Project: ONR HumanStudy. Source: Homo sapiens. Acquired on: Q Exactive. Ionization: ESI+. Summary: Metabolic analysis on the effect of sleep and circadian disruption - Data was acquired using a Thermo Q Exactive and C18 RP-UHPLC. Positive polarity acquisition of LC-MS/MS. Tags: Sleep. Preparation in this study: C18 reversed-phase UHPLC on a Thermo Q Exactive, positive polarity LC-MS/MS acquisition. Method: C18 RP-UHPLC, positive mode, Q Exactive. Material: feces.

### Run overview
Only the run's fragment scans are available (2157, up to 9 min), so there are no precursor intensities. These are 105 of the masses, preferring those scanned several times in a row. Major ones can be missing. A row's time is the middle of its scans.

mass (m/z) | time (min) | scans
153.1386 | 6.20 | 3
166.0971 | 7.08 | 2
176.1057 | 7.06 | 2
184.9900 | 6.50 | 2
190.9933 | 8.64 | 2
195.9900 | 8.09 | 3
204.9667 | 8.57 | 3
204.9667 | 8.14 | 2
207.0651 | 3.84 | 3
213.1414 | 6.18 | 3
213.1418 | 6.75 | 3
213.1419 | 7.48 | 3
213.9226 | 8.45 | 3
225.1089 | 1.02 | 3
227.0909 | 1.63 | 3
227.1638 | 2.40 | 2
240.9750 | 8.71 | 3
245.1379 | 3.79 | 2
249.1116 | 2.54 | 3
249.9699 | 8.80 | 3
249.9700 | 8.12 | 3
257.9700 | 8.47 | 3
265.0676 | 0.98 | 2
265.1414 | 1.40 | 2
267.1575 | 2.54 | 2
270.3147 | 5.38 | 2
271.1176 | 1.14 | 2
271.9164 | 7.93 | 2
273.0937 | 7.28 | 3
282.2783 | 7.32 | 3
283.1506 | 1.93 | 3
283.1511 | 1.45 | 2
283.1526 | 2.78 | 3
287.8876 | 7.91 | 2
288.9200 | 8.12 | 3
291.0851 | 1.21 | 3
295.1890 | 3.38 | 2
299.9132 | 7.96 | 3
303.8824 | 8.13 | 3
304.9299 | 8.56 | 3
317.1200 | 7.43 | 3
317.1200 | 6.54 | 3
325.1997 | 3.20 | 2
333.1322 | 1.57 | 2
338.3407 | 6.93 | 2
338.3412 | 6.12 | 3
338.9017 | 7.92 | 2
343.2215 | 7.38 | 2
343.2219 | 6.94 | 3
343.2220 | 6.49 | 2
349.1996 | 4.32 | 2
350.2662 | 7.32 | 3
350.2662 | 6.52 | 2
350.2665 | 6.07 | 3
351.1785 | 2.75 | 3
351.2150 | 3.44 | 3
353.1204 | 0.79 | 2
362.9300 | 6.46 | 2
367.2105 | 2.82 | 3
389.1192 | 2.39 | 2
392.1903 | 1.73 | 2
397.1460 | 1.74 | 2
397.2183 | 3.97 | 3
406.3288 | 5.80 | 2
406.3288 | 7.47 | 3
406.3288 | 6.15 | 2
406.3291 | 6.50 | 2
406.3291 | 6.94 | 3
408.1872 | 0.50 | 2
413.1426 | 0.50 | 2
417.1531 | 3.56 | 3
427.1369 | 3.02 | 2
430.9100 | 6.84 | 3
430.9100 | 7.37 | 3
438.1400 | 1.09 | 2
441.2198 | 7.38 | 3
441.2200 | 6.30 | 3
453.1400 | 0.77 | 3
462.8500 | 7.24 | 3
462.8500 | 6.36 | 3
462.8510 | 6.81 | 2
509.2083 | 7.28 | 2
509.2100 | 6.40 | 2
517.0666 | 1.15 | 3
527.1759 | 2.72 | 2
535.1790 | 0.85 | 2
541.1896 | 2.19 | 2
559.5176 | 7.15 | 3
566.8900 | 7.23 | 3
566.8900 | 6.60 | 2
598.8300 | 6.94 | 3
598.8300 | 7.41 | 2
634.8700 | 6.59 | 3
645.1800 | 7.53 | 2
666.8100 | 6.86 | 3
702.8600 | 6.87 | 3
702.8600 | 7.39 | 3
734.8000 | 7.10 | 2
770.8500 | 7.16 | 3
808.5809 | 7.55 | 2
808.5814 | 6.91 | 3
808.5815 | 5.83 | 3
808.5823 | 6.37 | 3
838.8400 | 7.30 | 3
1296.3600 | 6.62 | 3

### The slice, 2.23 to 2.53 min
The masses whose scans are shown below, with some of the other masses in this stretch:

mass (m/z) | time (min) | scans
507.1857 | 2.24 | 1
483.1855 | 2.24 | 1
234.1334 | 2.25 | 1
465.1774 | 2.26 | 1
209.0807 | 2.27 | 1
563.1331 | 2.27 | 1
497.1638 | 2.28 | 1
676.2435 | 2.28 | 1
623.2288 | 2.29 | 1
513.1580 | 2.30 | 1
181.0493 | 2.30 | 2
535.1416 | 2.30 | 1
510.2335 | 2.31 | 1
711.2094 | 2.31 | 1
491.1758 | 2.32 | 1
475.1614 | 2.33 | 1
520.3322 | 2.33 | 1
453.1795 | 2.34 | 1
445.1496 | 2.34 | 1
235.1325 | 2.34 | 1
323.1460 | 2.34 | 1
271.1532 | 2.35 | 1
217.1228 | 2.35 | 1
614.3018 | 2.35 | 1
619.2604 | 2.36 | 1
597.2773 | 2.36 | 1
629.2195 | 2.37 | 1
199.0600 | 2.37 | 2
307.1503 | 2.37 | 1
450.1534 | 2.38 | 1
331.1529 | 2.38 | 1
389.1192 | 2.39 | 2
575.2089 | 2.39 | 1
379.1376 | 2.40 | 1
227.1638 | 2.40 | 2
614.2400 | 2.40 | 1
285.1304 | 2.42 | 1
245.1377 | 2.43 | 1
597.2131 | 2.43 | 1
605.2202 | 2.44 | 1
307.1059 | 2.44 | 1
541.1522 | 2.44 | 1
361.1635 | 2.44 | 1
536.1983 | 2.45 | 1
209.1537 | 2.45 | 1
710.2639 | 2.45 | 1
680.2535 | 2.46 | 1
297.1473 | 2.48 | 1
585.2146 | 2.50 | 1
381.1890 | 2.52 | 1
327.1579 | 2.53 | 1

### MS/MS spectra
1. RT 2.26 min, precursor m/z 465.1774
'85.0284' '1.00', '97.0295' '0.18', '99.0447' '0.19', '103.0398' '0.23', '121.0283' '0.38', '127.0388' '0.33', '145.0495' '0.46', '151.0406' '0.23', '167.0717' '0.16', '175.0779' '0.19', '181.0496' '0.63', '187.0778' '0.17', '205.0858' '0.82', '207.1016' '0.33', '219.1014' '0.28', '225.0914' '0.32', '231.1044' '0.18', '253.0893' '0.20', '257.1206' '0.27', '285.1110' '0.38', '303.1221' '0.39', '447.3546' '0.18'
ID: Ion formula probably C23H29O10+.
Fragment ions: m/z 303.1221 C17H19O5+; m/z 285.1110 C17H17O4+; m/z 225.0914 C15H13O2+; m/z 219.1014 C13H15O3+; m/z 207.1016 C12H15O3+; m/z 205.0858 C12H13O3+; m/z 181.0496 C9H9O4+; m/z 145.0495 C6H9O4+; m/z 127.0388 C6H7O3+; m/z 121.0283 C7H5O2+; m/z 103.0398 C4H7O3+; m/z 99.0447 C5H7O2+; m/z 97.0295 C5H5O2+; m/z 85.0284 C4H5O2+

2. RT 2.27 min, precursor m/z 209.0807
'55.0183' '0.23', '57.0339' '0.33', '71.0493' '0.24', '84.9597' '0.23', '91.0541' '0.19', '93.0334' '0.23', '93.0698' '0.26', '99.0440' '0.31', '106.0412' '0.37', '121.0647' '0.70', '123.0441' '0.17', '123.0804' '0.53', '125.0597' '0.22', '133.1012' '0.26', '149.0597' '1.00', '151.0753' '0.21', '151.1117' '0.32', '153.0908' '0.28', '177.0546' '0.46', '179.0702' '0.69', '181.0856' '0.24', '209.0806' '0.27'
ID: Ion formula C11H13O4+; adduct and structure open.
Fragment ions: m/z 209.0806 C11H13O4+ (precursor); m/z 181.0856 C10H13O3+ (CO lost); m/z 179.0702 C10H11O3+ (CH2O lost); m/z 177.0546 C10H9O3+ (CH4O lost); m/z 153.0908 C9H13O2+ (C2O2 lost); m/z 151.0753 C9H11O2+ (C2H2O2 lost); m/z 149.0597 C9H9O2+ (C2H4O2 lost); m/z 125.0597 C7H9O2+ (C4H4O2 lost); m/z 123.0804 C8H11O+ (C3H2O3 lost); m/z 123.0441 C7H7O2+ (C4H6O2 lost); m/z 121.0647 C8H9O+ (C3H4O3 lost); m/z 99.0440 C5H7O2+; m/z 93.0698 C7H9+; m/z 93.0334 C6H5O+; m/z 91.0541 C7H7+; m/z 71.0493 C4H7O+; m/z 57.0339 C3H5O+; m/z 55.0183 C3H3O+

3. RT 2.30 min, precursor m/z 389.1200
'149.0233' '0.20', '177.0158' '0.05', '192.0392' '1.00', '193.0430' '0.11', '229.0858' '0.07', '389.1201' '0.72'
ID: C18H22NaO8+; most likely C18H22O8 as [M+Na]+. No structure assigned.
Fragment ions: m/z 389.1201 C18H22NaO8+ (precursor); m/z 229.0858 C14H13O3+; m/z 177.0158 C7H6NaO4+; m/z 149.0233 C8H5O3+

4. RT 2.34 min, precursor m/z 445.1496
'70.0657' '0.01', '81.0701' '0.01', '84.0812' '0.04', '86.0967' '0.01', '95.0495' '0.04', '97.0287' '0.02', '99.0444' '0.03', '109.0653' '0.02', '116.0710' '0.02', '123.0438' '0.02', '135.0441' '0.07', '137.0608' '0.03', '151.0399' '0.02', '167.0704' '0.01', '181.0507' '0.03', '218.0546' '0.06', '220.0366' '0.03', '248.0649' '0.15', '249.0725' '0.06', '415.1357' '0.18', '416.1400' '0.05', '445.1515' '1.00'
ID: By mass alone: 116.0710 C5H10NO2+, 86.0967 C5H12N+, 84.0812 C5H10N+, 81.0701 C6H9+, 70.0657 C4H8N+. Possible markers: 84.0812 (lysine or pipecolate immonium).

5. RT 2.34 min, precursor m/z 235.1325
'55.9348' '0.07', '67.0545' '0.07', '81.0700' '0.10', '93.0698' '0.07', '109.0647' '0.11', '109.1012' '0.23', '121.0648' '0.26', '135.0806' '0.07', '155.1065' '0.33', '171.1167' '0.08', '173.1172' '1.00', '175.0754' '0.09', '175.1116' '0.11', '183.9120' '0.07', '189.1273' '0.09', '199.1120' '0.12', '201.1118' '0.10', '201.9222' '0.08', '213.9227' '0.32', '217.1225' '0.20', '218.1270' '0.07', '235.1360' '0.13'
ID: C14H19O3+; most likely C14H18O3 as [M+H]+. No structure assigned.
Fragment ions: m/z 217.1225 C14H17O2+ (H2O lost); m/z 199.1120 C14H15O+ (2 H2O lost); m/z 189.1273 C13H17O+ (CH2O2 lost); m/z 175.1116 C12H15O+ (C2H4O2 lost); m/z 175.0754 C11H11O2+ (C3H8O lost); m/z 171.1167 C13H15+ (CH2O2 + H2O lost); m/z 155.1065 C9H15O2+ (C5H4O lost); m/z 135.0806 C9H11O+; m/z 121.0648 C8H9O+; m/z 109.1012 C8H13+; m/z 109.0647 C7H9O+; m/z 93.0698 C7H9+; m/z 81.0700 C6H9+; m/z 67.0545 C5H7+

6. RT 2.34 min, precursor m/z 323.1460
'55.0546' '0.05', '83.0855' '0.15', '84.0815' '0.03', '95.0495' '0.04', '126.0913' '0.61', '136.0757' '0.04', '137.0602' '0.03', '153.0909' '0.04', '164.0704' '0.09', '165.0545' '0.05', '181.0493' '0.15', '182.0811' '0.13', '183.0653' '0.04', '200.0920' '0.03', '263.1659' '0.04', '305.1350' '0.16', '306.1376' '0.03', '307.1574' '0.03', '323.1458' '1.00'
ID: Ion formula probably C15H24NaO6+. A better scan would help confirm this.

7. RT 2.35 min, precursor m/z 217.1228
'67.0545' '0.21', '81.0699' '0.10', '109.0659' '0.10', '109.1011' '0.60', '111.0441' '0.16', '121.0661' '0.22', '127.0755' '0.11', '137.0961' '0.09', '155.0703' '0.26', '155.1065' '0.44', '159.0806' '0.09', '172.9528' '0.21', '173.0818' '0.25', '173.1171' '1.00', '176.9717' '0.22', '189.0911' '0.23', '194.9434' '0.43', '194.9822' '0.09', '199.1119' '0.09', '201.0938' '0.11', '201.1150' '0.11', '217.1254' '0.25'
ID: Comes out with scan 5, and together they fit one molecule, C14H18O3, as [M+H]+ there and [M+H-H2O]+ here. That would make the ion C14H17O2+.

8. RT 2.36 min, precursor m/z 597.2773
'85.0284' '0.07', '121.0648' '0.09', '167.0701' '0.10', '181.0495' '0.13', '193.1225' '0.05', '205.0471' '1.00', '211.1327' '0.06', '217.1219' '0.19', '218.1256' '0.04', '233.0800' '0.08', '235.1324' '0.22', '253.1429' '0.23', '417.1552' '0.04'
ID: Ion formula probably C26H45O15+. Much of the strong signal is not assigned to this ion.

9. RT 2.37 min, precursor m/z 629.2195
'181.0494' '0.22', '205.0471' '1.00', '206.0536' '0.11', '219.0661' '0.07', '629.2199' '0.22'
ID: Ion formula probably C30H38NaO13+.
Fragment ions: m/z 629.2199 C30H38NaO13+ (precursor); m/z 219.0661 C12H11O4+; m/z 205.0471 C9H10NaO4+; m/z 181.0494 C9H9O4+

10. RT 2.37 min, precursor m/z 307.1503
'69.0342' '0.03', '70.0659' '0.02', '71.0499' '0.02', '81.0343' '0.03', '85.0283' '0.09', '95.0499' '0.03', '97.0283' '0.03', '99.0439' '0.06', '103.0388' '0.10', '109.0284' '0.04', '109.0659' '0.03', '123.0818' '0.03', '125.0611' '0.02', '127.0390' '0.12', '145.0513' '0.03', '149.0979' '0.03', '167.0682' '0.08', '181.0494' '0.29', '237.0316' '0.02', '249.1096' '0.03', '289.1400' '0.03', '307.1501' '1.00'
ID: C15H24NaO5+; most likely C15H24O5 as [M+Na]+. No structure assigned.
Fragment ions: m/z 307.1501 C15H24NaO5+ (precursor); m/z 289.1400 C15H22NaO4+ (H2O lost); m/z 249.1096 C12H18NaO4+ (C3H6O lost); m/z 181.0494 C9H9O4+; m/z 167.0682 C7H12NaO3+; m/z 127.0390 C6H7O3+; m/z 125.0611 C7H9O2+; m/z 123.0818 C8H11O+; m/z 109.0659 C7H9O+; m/z 109.0284 C6H5O2+; m/z 103.0388 C4H7O3+; m/z 99.0439 C5H7O2+; m/z 97.0283 C5H5O2+; m/z 95.0499 C6H7O+; m/z 85.0283 C4H5O2+; m/z 81.0343 C5H5O+; m/z 71.0499 C4H7O+; m/z 69.0342 C4H5O+

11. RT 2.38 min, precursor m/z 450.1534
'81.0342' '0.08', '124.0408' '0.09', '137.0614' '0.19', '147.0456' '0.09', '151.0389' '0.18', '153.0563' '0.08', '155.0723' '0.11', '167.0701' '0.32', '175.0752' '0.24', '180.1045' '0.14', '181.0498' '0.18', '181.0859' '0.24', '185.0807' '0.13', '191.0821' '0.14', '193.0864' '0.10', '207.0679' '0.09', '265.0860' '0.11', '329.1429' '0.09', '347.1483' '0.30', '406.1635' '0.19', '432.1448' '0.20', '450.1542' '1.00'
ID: Ion formula probably C25H24NO7+.
Fragment ions: m/z 450.1542 C25H24NO7+ (precursor); m/z 432.1448 C25H22NO6+ (H2O lost); m/z 406.1635 C24H24NO5+ (CO2 lost); m/z 265.0860 C17H13O3+; m/z 193.0864 C11H13O3+; m/z 185.0807 C9H13O4+; m/z 181.0859 C10H13O3+; m/z 181.0498 C9H9O4+; m/z 175.0752 C11H11O2+; m/z 167.0701 C9H11O3+; m/z 151.0389 C8H7O3+; m/z 81.0342 C5H5O+

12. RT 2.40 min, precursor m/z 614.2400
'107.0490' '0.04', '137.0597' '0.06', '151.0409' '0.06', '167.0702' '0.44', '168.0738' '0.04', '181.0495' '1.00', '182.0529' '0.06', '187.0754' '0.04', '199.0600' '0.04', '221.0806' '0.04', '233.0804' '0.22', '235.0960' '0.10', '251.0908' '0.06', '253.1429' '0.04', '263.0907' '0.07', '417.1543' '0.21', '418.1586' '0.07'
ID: C28H40NO14+; most likely C28H36O14 as [M+NH4]+. No structure assigned. A better scan would help confirm this.
Fragment ions: m/z 417.1543 C22H25O8+; m/z 263.0907 C14H15O5+; m/z 253.1429 C14H21O4+; m/z 251.0908 C13H15O5+; m/z 235.0960 C13H15O4+; m/z 233.0804 C13H13O4+; m/z 221.0806 C12H13O4+; m/z 199.0600 C9H11O5+; m/z 187.0754 C12H11O2+; m/z 181.0495 C9H9O4+; m/z 167.0702 C9H11O3+; m/z 137.0597 C8H9O2+; m/z 107.0490 C7H7O+

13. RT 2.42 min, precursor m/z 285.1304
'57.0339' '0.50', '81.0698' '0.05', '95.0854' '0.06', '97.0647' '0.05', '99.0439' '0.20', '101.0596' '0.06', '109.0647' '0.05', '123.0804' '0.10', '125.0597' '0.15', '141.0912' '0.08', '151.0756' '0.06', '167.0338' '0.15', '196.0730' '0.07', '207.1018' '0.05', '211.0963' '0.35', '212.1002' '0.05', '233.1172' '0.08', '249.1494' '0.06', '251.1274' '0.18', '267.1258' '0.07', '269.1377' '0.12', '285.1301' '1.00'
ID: Ranked ion formulas (unconfirmed): C14H21O6+ 0.13. By mass alone: 95.0854 C7H11+, 81.0698 C6H9+, 57.0339 C3H5O+.

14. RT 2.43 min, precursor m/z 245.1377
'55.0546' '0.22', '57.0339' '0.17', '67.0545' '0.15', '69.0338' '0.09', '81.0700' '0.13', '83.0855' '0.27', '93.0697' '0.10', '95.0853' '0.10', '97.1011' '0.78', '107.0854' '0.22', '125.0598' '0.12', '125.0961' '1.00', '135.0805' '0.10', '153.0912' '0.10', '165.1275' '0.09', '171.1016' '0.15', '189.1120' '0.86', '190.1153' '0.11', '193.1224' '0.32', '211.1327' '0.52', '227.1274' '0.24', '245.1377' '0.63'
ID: Ion formula C12H21O5+; adduct and structure open.
Fragment ions: m/z 245.1377 C12H21O5+ (precursor); m/z 227.1274 C12H19O4+ (H2O lost); m/z 189.1120 C9H17O4+ (C3H4O lost); m/z 171.1016 C9H15O3+ (C3H6O2 lost); m/z 165.1275 C11H17O+ (CH4O4 lost); m/z 153.0912 C9H13O2+ (C3H8O3 lost); m/z 135.0805 C9H11O+; m/z 125.0961 C8H13O+; m/z 125.0598 C7H9O2+; m/z 107.0854 C8H11+; m/z 97.1011 C7H13+; m/z 95.0853 C7H11+; m/z 93.0697 C7H9+; m/z 83.0855 C6H11+; m/z 81.0700 C6H9+; m/z 69.0338 C4H5O+; m/z 67.0545 C5H7+; m/z 57.0339 C3H5O+; m/z 55.0546 C4H7+

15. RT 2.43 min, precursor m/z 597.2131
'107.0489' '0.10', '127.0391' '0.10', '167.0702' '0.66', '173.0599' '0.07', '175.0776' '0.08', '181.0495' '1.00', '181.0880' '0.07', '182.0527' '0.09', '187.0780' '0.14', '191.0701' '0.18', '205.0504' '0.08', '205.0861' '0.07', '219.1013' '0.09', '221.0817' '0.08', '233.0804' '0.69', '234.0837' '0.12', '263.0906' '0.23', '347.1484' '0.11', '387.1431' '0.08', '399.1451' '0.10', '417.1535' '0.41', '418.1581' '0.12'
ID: Appears at about the same time as scan 12, and the two masses fit one molecule, C28H36O14, as [M+NH4]+ there and [M+H]+ here. [M+H]+ of C28H36O14; a weak lead is COc1cc(C(=O)C2COC(c3cc(OC)c(OC4OC(CO)C(O)C(O)C4O)c(OC)c3)C2CO)cc(OC)c1O or something close to it. Class: Lignan glycosides.
Fragment ions: m/z 417.1535 C22H25O8+; m/z 399.1451 C22H23O7+; m/z 387.1431 C21H23O7+; m/z 347.1484 C19H23O6+; m/z 263.0906 C14H15O5+; m/z 233.0804 C13H13O4+; m/z 221.0817 C12H13O4+; m/z 219.1013 C13H15O3+; m/z 205.0861 C12H13O3+; m/z 205.0504 C11H9O4+; m/z 191.0701 C11H11O3+; m/z 181.0495 C9H9O4+; m/z 173.0599 C11H9O2+; m/z 167.0702 C9H11O3+; m/z 127.0391 C6H7O3+; m/z 107.0489 C7H7O+

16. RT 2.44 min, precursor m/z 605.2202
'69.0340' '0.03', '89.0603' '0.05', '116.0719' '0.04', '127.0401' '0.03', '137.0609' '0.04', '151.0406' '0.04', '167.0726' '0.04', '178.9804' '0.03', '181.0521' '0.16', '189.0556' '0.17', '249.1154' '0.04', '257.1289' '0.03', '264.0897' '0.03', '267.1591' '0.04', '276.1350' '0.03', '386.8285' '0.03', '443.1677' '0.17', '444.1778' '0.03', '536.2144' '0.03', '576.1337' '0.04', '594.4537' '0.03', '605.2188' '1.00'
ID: Losses from the precursor: C6H10O5 to 443.1677. By mass alone: 116.0719 C5H10NO2+, 89.0603 C4H9O2+. Possible markers: 89.0603 (polyethylene glycol unit).

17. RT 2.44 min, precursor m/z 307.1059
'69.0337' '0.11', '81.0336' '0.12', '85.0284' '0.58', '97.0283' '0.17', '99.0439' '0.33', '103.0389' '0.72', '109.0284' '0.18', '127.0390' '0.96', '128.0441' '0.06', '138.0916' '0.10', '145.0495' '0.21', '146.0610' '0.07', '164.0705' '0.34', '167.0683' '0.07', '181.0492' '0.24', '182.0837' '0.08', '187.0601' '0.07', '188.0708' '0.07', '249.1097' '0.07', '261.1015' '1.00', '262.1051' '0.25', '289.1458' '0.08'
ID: Losses from the precursor: CH2O2 to 261.1015. By mass alone: 103.0389 C4H7O3+, 85.0284 C4H5O2+.

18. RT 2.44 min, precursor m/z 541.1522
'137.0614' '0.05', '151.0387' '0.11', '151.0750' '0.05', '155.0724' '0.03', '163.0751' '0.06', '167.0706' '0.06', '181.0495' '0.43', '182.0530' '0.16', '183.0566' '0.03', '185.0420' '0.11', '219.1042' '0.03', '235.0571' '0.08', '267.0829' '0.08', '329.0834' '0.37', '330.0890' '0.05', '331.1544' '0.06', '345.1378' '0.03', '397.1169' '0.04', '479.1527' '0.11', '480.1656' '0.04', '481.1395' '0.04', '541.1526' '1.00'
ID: Ion formula probably C22H30NaO14+.
Fragment ions: m/z 541.1526 C22H30NaO14+ (precursor); m/z 479.1527 C21H28NaO11+ (CH2O3 lost); m/z 345.1378 C12H25O11+; m/z 329.0834 C12H18NaO9+; m/z 267.0829 C11H16NaO6+; m/z 235.0571 C10H12NaO5+; m/z 185.0420 C6H10NaO5+; m/z 181.0495 C9H9O4+; m/z 167.0706 C9H11O3+; m/z 163.0751 C10H11O2+; m/z 151.0750 C9H11O2+; m/z 151.0387 C8H7O3+

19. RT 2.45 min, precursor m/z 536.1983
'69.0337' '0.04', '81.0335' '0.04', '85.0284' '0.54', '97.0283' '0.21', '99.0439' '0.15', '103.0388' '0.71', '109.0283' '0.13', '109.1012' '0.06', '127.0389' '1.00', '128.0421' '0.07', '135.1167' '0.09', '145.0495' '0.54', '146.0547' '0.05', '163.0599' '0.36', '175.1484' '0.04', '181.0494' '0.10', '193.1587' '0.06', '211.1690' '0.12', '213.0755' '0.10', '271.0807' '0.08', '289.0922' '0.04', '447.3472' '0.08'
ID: [M+NH4]+ of C22H30O14; a weak lead is COC(=O)c1cc(OC)c(OC2OC(COC(=O)CC(C)(O)CC(=O)O)C(O)C(O)C2O)c(OC)c1 or something close to it.
Fragment ions: m/z 289.0922 C12H17O8+; m/z 271.0807 C12H15O7+; m/z 213.0755 C10H13O5+; m/z 211.1690 C13H23O2+; m/z 193.1587 C13H21O+; m/z 181.0494 C9H9O4+; m/z 175.1484 C13H19+; m/z 163.0599 C6H11O5+; m/z 145.0495 C6H9O4+; m/z 135.1167 C10H15+; m/z 127.0389 C6H7O3+; m/z 109.1012 C8H13+; m/z 109.0283 C6H5O2+; m/z 103.0388 C4H7O3+; m/z 99.0439 C5H7O2+; m/z 97.0283 C5H5O2+; m/z 85.0284 C4H5O2+; m/z 81.0335 C5H5O+; m/z 69.0337 C4H5O+
Structure candidates for C22H30O14 [M+NH4]+, most likely first: COC(=O)c1cc(OC)c(OC2OC(COC(=O)CC(C)(O)CC(=O)O)C(O)C(O)C2O)c(OC)c1, p=39%; none of these, p=61%

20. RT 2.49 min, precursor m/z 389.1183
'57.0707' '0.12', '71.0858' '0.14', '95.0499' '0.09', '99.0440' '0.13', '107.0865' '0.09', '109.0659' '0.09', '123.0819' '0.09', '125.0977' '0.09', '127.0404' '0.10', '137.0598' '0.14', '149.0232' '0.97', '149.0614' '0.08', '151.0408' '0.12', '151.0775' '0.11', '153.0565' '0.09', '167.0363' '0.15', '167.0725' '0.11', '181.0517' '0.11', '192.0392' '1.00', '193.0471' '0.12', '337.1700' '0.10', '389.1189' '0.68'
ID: C18H22NaO8+; most likely C18H22O8 as [M+Na]+. No structure assigned.
Fragment ions: m/z 389.1189 C18H22NaO8+ (precursor); m/z 193.0471 C8H10NaO4+; m/z 149.0232 C8H5O3+; m/z 137.0598 C8H9O2+; m/z 109.0659 C7H9O+; m/z 107.0865 C8H11+; m/z 99.0440 C5H7O2+; m/z 95.0499 C6H7O+; m/z 71.0858 C5H11+; m/z 57.0707 C4H9+

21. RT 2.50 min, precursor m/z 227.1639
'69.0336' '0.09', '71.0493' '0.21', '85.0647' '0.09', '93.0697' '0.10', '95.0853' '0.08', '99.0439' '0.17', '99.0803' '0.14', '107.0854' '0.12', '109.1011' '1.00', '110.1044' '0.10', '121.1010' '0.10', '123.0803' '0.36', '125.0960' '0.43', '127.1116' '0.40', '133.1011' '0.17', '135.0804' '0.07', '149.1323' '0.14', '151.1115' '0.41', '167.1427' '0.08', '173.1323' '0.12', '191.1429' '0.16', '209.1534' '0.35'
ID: Ion formula C13H23O3+; adduct and structure open.
Fragment ions: m/z 209.1534 C13H21O2+ (H2O lost); m/z 191.1429 C13H19O+ (2 H2O lost); m/z 173.1323 C13H17+ (3 H2O lost); m/z 167.1427 C11H19O+ (C2H4O2 lost); m/z 151.1115 C10H15O+ (C3H8O2 lost); m/z 149.1323 C11H17+ (C2H6O3 lost); m/z 133.1011 C10H13+; m/z 127.1116 C8H15O+; m/z 125.0960 C8H13O+; m/z 123.0803 C8H11O+; m/z 121.1010 C9H13+; m/z 109.1011 C8H13+; m/z 107.0854 C8H11+; m/z 99.0803 C6H11O+; m/z 99.0439 C5H7O2+; m/z 95.0853 C7H11+; m/z 93.0697 C7H9+; m/z 85.0647 C5H9O+; m/z 71.0493 C4H7O+; m/z 69.0336 C4H5O+

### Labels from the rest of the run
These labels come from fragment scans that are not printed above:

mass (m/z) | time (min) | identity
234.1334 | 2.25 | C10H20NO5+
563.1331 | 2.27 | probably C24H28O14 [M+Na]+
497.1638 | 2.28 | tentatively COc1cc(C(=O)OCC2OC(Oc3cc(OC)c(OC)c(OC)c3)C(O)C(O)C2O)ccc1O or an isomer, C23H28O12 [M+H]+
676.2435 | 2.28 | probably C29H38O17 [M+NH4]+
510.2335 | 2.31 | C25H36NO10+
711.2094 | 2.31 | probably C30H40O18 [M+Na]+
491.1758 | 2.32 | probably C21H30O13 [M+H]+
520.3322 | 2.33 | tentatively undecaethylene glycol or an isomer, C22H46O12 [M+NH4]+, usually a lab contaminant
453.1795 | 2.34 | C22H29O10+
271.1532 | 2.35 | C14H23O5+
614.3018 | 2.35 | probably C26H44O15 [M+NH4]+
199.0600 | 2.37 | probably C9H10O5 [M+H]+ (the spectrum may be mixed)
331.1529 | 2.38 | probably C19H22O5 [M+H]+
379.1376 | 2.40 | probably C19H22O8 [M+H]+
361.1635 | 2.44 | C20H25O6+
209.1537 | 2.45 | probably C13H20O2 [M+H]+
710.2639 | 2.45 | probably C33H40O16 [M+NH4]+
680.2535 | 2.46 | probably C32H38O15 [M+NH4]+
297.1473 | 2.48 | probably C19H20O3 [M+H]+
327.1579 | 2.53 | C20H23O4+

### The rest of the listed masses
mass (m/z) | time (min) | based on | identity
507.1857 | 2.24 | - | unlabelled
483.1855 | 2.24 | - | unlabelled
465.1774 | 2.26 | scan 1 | tentatively C23H29O10+
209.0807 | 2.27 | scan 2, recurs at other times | C11H13O4+ (perhaps background, or a peak's tail)
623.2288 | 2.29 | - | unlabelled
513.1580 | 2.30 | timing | probably [M+Na]+ of the molecule that gives 491.1758 (C21H30O13)
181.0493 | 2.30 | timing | probably [M+H-H2O]+ of the molecule that gives 199.0600 (C9H10O5)
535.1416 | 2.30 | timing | probably [M+2Na-H]+ of the molecule that gives 491.1758 (C21H30O13)
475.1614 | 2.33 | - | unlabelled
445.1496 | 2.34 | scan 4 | unlabelled
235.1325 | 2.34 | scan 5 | probably C14H18O3 [M+H]+
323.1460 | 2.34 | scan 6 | tentatively C15H24NaO6+
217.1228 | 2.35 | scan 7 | tentatively C14H17O2+ (the spectrum may be mixed)
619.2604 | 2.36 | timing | probably [M+Na]+ of the molecule that gives 614.3018 (C26H44O15)
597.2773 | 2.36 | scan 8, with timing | probably [M+H]+ of the molecule that gives 614.3018 (C26H44O15)
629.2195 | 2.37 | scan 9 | tentatively C30H38NaO13+
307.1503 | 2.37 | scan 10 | probably C15H24O5 [M+Na]+
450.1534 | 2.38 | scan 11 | tentatively C25H24NO7+
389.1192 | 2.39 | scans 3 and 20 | probably C18H22O8 [M+Na]+
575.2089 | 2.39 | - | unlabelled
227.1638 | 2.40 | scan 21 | C13H23O3+
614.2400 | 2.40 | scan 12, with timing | probably [M+NH4]+ of the molecule that gives 597.2131 (C28H36O14)
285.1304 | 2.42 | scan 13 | unlabelled
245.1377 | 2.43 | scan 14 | C12H21O5+
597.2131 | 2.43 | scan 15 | tentatively COc1cc(C(=O)C2COC(c3cc(OC)c(OC4OC(CO)C(O)C(O)C4O)c(OC)c3)C2CO)cc(OC)c1O or an isomer, C28H36O14 [M+H]+
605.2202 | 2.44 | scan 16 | unlabelled
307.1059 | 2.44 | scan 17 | unlabelled
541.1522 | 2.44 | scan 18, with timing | probably [M+Na]+ of the molecule that gives 536.1983 (C22H30O14)
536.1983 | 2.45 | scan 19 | tentatively COC(=O)c1cc(OC)c(OC2OC(COC(=O)CC(C)(O)CC(=O)O)C(O)C(O)C2O)c(OC)c1 or an isomer, C22H30O14 [M+NH4]+
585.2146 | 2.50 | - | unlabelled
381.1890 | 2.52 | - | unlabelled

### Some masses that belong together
- At 2.32 min, 3 masses probably come from one molecule, C21H30O13: 491.1758 [M+H]+, 513.1580 [M+Na]+ and 535.1416 [M+2Na-H]+.
- At 2.35 min, 3 masses probably come from one molecule, C26H44O15: 614.3018 [M+NH4]+, 597.2773 [M+H]+ and 619.2604 [M+Na]+.
- At 2.37 min, 2 masses probably come from one molecule, C9H10O5: 199.0600 [M+H]+ and 181.0493 [M+H-H2O]+.
- At 2.43 min, 2 masses probably come from one molecule, tentatively COc1cc(C(=O)C2COC(c3cc(OC)c(OC4OC(CO)C(O)C(O)C4O)c(OC)c3)C2CO)cc(OC)c1O or an isomer (C28H36O14): 597.2131 [M+H]+ and 614.2400 [M+NH4]+.
- At 2.45 min, 2 masses probably come from one molecule, tentatively COC(=O)c1cc(OC)c(OC2OC(COC(=O)CC(C)(O)CC(=O)O)C(O)C(O)C2O)c(OC)c1 or an isomer (C22H30O14): 536.1983 [M+NH4]+ and 541.1522 [M+Na]+.